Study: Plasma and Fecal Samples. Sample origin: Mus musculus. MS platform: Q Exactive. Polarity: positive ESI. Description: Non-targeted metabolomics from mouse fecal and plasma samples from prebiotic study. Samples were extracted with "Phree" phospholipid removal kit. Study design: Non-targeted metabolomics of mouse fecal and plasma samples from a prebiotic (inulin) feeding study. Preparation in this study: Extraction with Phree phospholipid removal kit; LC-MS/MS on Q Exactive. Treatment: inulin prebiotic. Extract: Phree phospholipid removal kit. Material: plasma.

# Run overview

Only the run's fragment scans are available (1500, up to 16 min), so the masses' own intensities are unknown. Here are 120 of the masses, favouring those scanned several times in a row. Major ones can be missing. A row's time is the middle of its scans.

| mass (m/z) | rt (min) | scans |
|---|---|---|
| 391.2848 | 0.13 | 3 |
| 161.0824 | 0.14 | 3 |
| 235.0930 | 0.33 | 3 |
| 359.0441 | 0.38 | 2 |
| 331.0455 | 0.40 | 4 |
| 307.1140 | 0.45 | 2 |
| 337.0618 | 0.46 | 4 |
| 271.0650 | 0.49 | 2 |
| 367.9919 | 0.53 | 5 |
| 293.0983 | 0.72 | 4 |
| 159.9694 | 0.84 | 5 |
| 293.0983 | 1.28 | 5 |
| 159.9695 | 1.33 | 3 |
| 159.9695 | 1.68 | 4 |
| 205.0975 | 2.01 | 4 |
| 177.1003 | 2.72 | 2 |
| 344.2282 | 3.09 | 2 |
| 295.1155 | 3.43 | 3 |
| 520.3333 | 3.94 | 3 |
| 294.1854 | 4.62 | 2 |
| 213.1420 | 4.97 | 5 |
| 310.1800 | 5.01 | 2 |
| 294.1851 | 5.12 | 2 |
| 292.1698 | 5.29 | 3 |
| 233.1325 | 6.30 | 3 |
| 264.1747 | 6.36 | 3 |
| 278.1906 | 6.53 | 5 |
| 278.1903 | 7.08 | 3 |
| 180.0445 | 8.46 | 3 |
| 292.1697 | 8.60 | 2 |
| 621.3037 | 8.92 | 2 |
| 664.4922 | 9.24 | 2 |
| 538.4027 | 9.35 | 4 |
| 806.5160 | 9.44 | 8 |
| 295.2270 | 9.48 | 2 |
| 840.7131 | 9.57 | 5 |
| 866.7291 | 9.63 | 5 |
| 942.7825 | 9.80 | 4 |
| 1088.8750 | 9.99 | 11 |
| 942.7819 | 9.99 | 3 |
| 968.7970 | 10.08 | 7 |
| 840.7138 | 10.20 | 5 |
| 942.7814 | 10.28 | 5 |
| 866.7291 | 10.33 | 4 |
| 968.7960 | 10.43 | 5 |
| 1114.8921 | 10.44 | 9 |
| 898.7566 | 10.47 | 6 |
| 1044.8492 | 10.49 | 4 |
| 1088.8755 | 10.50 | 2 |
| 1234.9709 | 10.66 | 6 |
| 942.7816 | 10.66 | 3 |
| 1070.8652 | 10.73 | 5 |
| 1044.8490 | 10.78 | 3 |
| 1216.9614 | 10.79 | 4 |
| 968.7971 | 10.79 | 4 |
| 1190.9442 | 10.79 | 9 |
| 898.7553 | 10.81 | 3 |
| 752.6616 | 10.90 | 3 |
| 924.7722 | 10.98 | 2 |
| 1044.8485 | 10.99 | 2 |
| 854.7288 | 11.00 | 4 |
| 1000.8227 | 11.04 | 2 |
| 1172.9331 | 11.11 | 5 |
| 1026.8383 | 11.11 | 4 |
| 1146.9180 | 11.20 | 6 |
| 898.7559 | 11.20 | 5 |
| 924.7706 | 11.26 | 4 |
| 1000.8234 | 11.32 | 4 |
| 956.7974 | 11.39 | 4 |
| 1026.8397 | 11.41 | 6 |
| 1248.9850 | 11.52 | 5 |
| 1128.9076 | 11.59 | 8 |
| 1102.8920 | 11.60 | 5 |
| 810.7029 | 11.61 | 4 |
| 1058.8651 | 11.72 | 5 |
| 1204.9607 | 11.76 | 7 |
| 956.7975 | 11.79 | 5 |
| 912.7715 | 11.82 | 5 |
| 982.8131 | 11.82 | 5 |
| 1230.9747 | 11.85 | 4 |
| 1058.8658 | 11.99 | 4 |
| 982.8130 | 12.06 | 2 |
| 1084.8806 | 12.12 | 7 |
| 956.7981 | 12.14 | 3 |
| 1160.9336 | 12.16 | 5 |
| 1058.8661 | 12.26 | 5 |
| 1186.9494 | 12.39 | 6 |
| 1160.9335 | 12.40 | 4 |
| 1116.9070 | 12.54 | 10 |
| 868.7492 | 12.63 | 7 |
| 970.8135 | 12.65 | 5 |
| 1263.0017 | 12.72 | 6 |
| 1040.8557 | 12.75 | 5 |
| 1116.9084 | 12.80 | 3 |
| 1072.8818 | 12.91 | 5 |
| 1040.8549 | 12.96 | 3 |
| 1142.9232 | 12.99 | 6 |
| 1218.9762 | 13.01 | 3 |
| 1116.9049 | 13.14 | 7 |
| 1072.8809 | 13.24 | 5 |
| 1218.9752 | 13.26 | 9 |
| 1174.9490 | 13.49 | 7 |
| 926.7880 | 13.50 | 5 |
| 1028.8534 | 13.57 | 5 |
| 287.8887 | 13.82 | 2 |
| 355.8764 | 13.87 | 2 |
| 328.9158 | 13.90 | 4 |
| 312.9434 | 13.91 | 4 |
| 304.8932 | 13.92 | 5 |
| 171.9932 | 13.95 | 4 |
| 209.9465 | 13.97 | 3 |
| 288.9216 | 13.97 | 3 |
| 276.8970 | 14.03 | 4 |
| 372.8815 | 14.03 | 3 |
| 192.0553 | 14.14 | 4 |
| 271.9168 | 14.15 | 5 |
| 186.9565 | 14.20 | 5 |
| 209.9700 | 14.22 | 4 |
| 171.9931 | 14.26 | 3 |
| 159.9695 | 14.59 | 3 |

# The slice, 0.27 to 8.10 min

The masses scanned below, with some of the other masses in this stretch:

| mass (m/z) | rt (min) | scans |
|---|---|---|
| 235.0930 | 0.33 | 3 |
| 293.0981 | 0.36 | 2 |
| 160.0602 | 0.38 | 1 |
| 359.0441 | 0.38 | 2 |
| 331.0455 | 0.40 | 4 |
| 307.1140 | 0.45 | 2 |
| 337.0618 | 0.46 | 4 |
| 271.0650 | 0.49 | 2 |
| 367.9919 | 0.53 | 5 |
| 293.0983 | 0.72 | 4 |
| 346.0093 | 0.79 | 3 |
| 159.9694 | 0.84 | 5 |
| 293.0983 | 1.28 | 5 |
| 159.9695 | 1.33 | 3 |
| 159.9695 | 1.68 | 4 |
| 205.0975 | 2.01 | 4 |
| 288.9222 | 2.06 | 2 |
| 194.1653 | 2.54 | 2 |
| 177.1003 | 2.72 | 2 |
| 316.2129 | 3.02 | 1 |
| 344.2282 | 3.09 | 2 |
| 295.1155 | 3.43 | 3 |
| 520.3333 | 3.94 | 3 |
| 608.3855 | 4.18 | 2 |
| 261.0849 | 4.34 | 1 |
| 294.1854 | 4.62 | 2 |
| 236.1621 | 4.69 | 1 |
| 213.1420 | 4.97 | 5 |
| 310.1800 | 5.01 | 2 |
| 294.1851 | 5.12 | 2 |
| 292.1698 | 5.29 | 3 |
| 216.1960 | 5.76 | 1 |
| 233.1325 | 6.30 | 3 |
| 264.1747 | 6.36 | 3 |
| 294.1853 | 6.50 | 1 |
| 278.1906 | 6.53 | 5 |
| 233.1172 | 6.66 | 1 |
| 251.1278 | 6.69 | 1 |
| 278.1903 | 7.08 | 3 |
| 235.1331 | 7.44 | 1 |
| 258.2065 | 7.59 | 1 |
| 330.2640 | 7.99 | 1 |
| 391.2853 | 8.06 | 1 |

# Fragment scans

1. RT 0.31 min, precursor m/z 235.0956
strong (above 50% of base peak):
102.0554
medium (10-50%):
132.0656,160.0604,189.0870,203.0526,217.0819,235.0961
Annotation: By mass alone: 102.0554 C4H8NO2+. No confident formula. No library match.

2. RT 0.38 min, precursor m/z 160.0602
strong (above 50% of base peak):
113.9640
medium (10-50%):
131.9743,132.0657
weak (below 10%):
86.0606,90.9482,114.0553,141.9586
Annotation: Ion formula C6H10NO4+; adduct and structure open. A better scan would help confirm this. Some main peaks are unassigned, so the spectrum may be mixed.

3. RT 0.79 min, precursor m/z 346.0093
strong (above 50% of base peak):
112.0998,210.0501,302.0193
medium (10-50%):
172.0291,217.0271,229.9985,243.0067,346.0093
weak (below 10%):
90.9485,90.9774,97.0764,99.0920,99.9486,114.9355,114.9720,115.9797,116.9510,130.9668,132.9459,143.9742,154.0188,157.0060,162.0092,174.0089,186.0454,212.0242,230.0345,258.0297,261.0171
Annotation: Neutral losses: CO2 to 302.0193. By mass alone: 99.0920 C5H11N2+, 97.0764 C5H9N2+. No confident formula. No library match.

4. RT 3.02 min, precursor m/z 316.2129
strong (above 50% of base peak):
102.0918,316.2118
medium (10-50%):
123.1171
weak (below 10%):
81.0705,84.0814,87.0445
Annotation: C16H30NO5+; most likely C16H29NO5 as [M+H]+. No structure assigned. Class: Fatty Acyls.
Chance of each structure for C16H29NO5 [M+H]+: 0.11 COC(=O)CCC(=O)OCCN1C(C)(C)CC(O)CC1(C)C; 0.03 CC1(C)CC(OC(=O)CCCC(=O)O)CC(C)(C)N1CCO (in silico); 0.03 COC(=O)CCC(=O)OC1CC(C)(C)N(CCO)C(C)(C)C1 (in silico); 0.83 something else
Peaks: 316.2118 C16H30NO5+ precursor; 123.1171 C9H15+ (loss of C7H15NO5); 102.0918 C5H12NO+; 87.0445 C4H7O2+; 84.0814 C5H10N+; 81.0705 C6H9+

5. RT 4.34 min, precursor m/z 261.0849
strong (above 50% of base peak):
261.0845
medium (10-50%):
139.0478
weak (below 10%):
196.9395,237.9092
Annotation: Ion formula probably C11H14N2NaO4+.
Peaks: 261.0845 C11H14N2NaO4+ precursor; 139.0478 C4H8N2NaO2+ (loss of C7H6O2)

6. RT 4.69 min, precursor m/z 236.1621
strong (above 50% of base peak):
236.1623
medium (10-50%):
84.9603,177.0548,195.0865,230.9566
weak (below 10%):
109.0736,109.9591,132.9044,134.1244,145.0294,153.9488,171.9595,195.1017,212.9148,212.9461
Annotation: Ion formula C12H23NNaO2+; adduct and structure open. Another ion of the same compound would help confirm this.

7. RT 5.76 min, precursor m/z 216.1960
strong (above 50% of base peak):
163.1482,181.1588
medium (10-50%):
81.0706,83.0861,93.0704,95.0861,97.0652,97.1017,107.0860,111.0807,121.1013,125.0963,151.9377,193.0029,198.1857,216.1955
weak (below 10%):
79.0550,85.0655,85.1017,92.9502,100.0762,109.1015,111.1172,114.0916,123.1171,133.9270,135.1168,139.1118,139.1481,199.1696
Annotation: C12H26NO2+; most likely C12H25NO2 as [M+H]+. No structure assigned.
Chance of each structure for C12H25NO2 [M+H]+: 0.16 12-hydroxydodecanamide, NC(=O)CCCCCCCCCCCO; 0.04 12-Aminododecanoic acid, NCCCCCCCCCCCC(=O)O; 0.80 something else
Peaks: 216.1955 C12H26NO2+ precursor; 199.1696 C12H23O2+ (loss of NH3); 198.1857 C12H24NO+ (loss of H2O); 181.1588 C12H21O+ (loss of H2O + NH3); 163.1482 C12H19+ (loss of 2 H2O + NH3); 139.1481 C10H19+ (loss of C2H7NO2); 139.1118 C9H15O+; 135.1168 C10H15+; 123.1171 C9H15+; 121.1013 C9H13+; 114.0916 C6H12NO+ (loss of C6H14O); 111.1172 C8H15+ (loss of C4H11NO2); 111.0807 C7H11O+; 109.1015 C8H13+; 107.0860 C8H11+; 100.0762 C5H10NO+ (loss of C7H16O); 97.1017 C7H13+ (loss of C5H13NO2); 97.0652 C6H9O+; 95.0861 C7H11+; 93.0704 C7H9+; 85.1017 C6H13+ (loss of C6H13NO2); 85.0655 C5H9O+ (loss of C7H17NO); 83.0861 C6H11+ (loss of C6H15NO2); 81.0706 C6H9+; 79.0550 C6H7+

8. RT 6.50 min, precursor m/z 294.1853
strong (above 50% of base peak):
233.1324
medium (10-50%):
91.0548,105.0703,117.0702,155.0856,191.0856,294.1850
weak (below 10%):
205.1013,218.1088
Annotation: Ion formula C20H24NO+; adduct and structure open. Class: Dibenzocycloheptenes.
Peaks: 294.1850 C20H24NO+ precursor; 233.1324 C18H17+ (loss of C2H7NO); 205.1013 C16H13+ (loss of C4H11NO); 191.0856 C15H11+ (loss of C5H13NO); 155.0856 C12H11+ (loss of C8H13NO); 117.0702 C9H9+ (loss of C11H15NO); 105.0703 C8H9+ (loss of C12H15NO); 91.0548 C7H7+

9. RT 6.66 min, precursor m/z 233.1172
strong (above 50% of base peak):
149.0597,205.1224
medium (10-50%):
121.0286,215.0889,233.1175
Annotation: Ion formula C14H17O3+; adduct and structure open. Class: Organooxygen compounds.
Peaks: 233.1175 C14H17O3+ precursor; 205.1224 C13H17O2+ (loss of CO); 149.0597 C9H9O2+ (loss of C5H8O); 121.0286 C7H5O2+ (loss of C7H12O)

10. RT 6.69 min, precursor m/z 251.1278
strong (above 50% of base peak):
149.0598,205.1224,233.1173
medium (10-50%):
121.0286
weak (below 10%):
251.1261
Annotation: C14H19O4+; most likely C14H18O4 as [M+H]+. No structure assigned. Class: Organooxygen compounds.
Chance of each structure for C14H18O4 [M+H]+: 0.22 5-(4-ethoxyphenyl)-3-methyl-5-oxopentanoic acid, CCOc1ccc(C(=O)CC(C)CC(=O)O)cc1; 0.17 6-(4-ethoxyphenyl)-6-oxohexanoic acid, CCOc1ccc(C(=O)CCCCC(=O)O)cc1; 0.61 something else
Peaks: 251.1261 C14H19O4+ precursor; 233.1173 C14H17O3+ (loss of H2O); 205.1224 C13H17O2+ (loss of CH2O2); 149.0598 C9H9O2+ (loss of C5H10O2); 121.0286 C7H5O2+ (loss of C7H14O2)

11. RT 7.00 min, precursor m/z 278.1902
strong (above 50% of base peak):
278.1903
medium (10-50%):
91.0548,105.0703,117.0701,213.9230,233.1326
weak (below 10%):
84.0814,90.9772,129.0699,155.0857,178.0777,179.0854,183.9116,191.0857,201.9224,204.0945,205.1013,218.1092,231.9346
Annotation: Ion formula C20H24N+; adduct and structure open. Class: Dibenzocycloheptenes.
Peaks: 278.1903 C20H24N+ precursor; 233.1326 C18H17+ (loss of C2H7N); 218.1092 C17H14+•; 205.1013 C16H13+ (loss of C4H11N); 191.0857 C15H11+ (loss of C5H13N); 179.0854 C14H11+ (loss of C6H13N); 155.0857 C12H11+ (loss of C8H13N); 129.0699 C10H9+ (loss of C10H15N); 117.0701 C9H9+ (loss of C11H15N); 105.0703 C8H9+ (loss of C12H15N); 91.0548 C7H7+ (loss of C13H17N); 84.0814 C5H10N+ (loss of C15H14)

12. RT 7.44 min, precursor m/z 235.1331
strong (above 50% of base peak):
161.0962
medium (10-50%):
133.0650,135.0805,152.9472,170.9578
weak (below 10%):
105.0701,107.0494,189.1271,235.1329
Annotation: Ion formula C14H19O3+; adduct and structure open.
Peaks: 235.1329 C14H19O3+ precursor; 189.1271 C13H17O+ (loss of CH2O2); 161.0962 C11H13O+ (loss of C3H6O2); 135.0805 C9H11O+ (loss of C5H8O2); 133.0650 C9H9O+ (loss of C5H10O2); 107.0494 C7H7O+ (loss of C7H12O2); 105.0701 C8H9+ (loss of C6H10O3)

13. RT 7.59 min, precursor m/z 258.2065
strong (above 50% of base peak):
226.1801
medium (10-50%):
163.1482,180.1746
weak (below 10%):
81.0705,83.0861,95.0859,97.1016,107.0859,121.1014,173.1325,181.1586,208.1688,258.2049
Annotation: C14H28NO3+; most likely C14H27NO3 as [M+H]+. No structure assigned. Class: Fatty Acyls.
Chance of each structure for C14H27NO3 [M+H]+: 0.09 COC(=O)CCCCCCCCCCCC(N)=O (in silico); 0.03 14-amino-14-oxotetradecanoic acid, NC(=O)CCCCCCCCCCCCC(=O)O (in silico); 0.88 something else
Peaks: 258.2049 C14H28NO3+ precursor; 226.1801 C13H24NO2+ (loss of CH4O); 181.1586 C12H21O+ (loss of C2H7NO2); 180.1746 C12H22N+ (loss of C2H6O3); 173.1325 C13H17+; 163.1482 C12H19+; 121.1014 C9H13+; 107.0859 C8H11+; 97.1016 C7H13+ (loss of C7H15NO3); 95.0859 C7H11+ (loss of C7H17NO3); 83.0861 C6H11+ (loss of C8H17NO3); 81.0705 C6H9+ (loss of C8H19NO3)

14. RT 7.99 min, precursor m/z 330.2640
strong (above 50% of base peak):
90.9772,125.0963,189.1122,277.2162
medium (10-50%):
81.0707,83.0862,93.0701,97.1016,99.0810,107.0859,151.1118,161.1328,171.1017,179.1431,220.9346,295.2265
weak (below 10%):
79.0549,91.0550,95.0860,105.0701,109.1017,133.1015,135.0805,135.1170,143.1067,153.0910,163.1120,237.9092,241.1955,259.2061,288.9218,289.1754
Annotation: Ion formula C18H36NO4+; adduct and structure open.
Chance of each structure for C18H32O4 [M+NH4]+: 0.28 9-[(Z)-non-2-enoxy]-9-oxononanoic acid, CCCCCCC=CCOC(=O)CCCCCCCC(=O)O; 0.72 something else
Peaks: 295.2265 C18H31O3+ (loss of H2O + NH3); 277.2162 C18H29O2+ (loss of 2 H2O + NH3); 259.2061 C18H27O+; 241.1955 C18H25+; 189.1122 C9H17O4+ (loss of C9H19N); 179.1431 C12H19O+; 171.1017 C9H15O3+ (loss of C9H21NO); 163.1120 C11H15O+; 161.1328 C12H17+; 153.0910 C9H13O2+; 151.1118 C10H15O+; 143.1067 C8H15O2+ (loss of C10H21NO2); 135.1170 C10H15+; 135.0805 C9H11O+; 133.1015 C10H13+; 125.0963 C8H13O+; 109.1017 C8H13+; 107.0859 C8H11+; 105.0701 C8H9+; 99.0810 C6H11O+; 97.1016 C7H13+; 95.0860 C7H11+; 93.0701 C7H9+; 91.0550 C7H7+; 83.0862 C6H11+; 81.0707 C6H9+; 79.0549 C6H7+

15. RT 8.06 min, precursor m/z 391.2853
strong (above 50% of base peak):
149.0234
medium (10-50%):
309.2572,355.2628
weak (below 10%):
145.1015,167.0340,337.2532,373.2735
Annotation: C24H38O4, [M+H]+: 12-Ketolithocholic acid or an isomer (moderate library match). CC(CCC(=O)O)C1CCC2C3CCC4CC(O)CCC4(C)C3CC(=O)C12C. Belongs to Lipids and lipid-like molecules > Steroids and steroid derivatives.
Peaks: 373.2735 C24H37O3+ (loss of H2O); 355.2628 C24H35O2+ (loss of 2 H2O); 337.2532 C24H33O+ (loss of 3 H2O); 309.2572 C23H33+; 167.0340 C8H7O4+; 149.0234 C8H5O3+; 145.1015 C11H13+

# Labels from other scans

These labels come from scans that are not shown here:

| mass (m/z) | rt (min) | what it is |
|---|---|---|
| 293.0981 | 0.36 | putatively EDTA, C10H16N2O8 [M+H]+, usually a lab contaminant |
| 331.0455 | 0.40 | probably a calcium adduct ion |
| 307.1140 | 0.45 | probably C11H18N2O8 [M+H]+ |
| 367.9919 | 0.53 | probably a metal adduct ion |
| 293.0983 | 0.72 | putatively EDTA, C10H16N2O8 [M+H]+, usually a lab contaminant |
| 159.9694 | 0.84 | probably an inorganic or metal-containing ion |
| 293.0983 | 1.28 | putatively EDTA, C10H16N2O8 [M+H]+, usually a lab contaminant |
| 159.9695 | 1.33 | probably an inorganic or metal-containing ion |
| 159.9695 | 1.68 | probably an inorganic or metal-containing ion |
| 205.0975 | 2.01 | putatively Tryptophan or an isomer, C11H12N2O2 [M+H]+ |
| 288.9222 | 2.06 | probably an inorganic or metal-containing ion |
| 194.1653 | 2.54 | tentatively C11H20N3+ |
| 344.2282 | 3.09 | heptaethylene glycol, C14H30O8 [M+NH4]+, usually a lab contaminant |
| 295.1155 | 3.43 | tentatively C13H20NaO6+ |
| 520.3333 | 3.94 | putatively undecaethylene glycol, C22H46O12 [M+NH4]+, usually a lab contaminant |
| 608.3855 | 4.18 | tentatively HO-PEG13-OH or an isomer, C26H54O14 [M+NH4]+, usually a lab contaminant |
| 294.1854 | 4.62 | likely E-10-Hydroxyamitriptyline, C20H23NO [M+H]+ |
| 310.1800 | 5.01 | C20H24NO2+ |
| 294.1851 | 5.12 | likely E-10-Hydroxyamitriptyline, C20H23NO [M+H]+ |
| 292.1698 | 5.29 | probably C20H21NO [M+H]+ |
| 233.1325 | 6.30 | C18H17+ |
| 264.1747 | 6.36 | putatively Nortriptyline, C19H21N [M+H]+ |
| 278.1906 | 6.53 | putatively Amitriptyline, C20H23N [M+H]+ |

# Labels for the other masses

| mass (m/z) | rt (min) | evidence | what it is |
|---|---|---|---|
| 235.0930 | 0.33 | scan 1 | unassigned |
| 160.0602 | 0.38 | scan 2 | probably C6H10NO4+ (the spectrum may be mixed) |
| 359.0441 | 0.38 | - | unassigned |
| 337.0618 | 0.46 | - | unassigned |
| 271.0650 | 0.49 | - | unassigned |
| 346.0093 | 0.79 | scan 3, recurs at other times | unassigned (perhaps background, or a peak's tail) |
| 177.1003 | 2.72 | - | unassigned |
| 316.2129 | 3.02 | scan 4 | probably C16H29NO5 [M+H]+ |
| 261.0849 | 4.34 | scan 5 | tentatively C11H14N2NaO4+ |
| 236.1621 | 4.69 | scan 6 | probably C12H23NNaO2+ |
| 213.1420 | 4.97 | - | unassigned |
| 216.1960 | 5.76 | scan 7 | probably C12H25NO2 [M+H]+ |
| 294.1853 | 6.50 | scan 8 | C20H24NO+ |
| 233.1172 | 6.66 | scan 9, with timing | probably [M+H-H2O]+ of the molecule that gives 251.1278 (C14H18O4) |
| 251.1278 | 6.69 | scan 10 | probably C14H18O4 [M+H]+ |
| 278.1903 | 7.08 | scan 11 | C20H24N+ |
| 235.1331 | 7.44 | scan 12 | C14H19O3+ |
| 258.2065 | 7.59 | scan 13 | probably C14H27NO3 [M+H]+ |
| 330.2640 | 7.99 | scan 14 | C18H36NO4+ |
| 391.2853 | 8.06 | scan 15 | tentatively 12-Ketolithocholic acid or an isomer, C24H38O4 [M+H]+ |

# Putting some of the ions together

- At 6.69 min, 2 masses probably come from one molecule, C14H18O4: 251.1278 [M+H]+ and 233.1172 [M+H-H2O]+.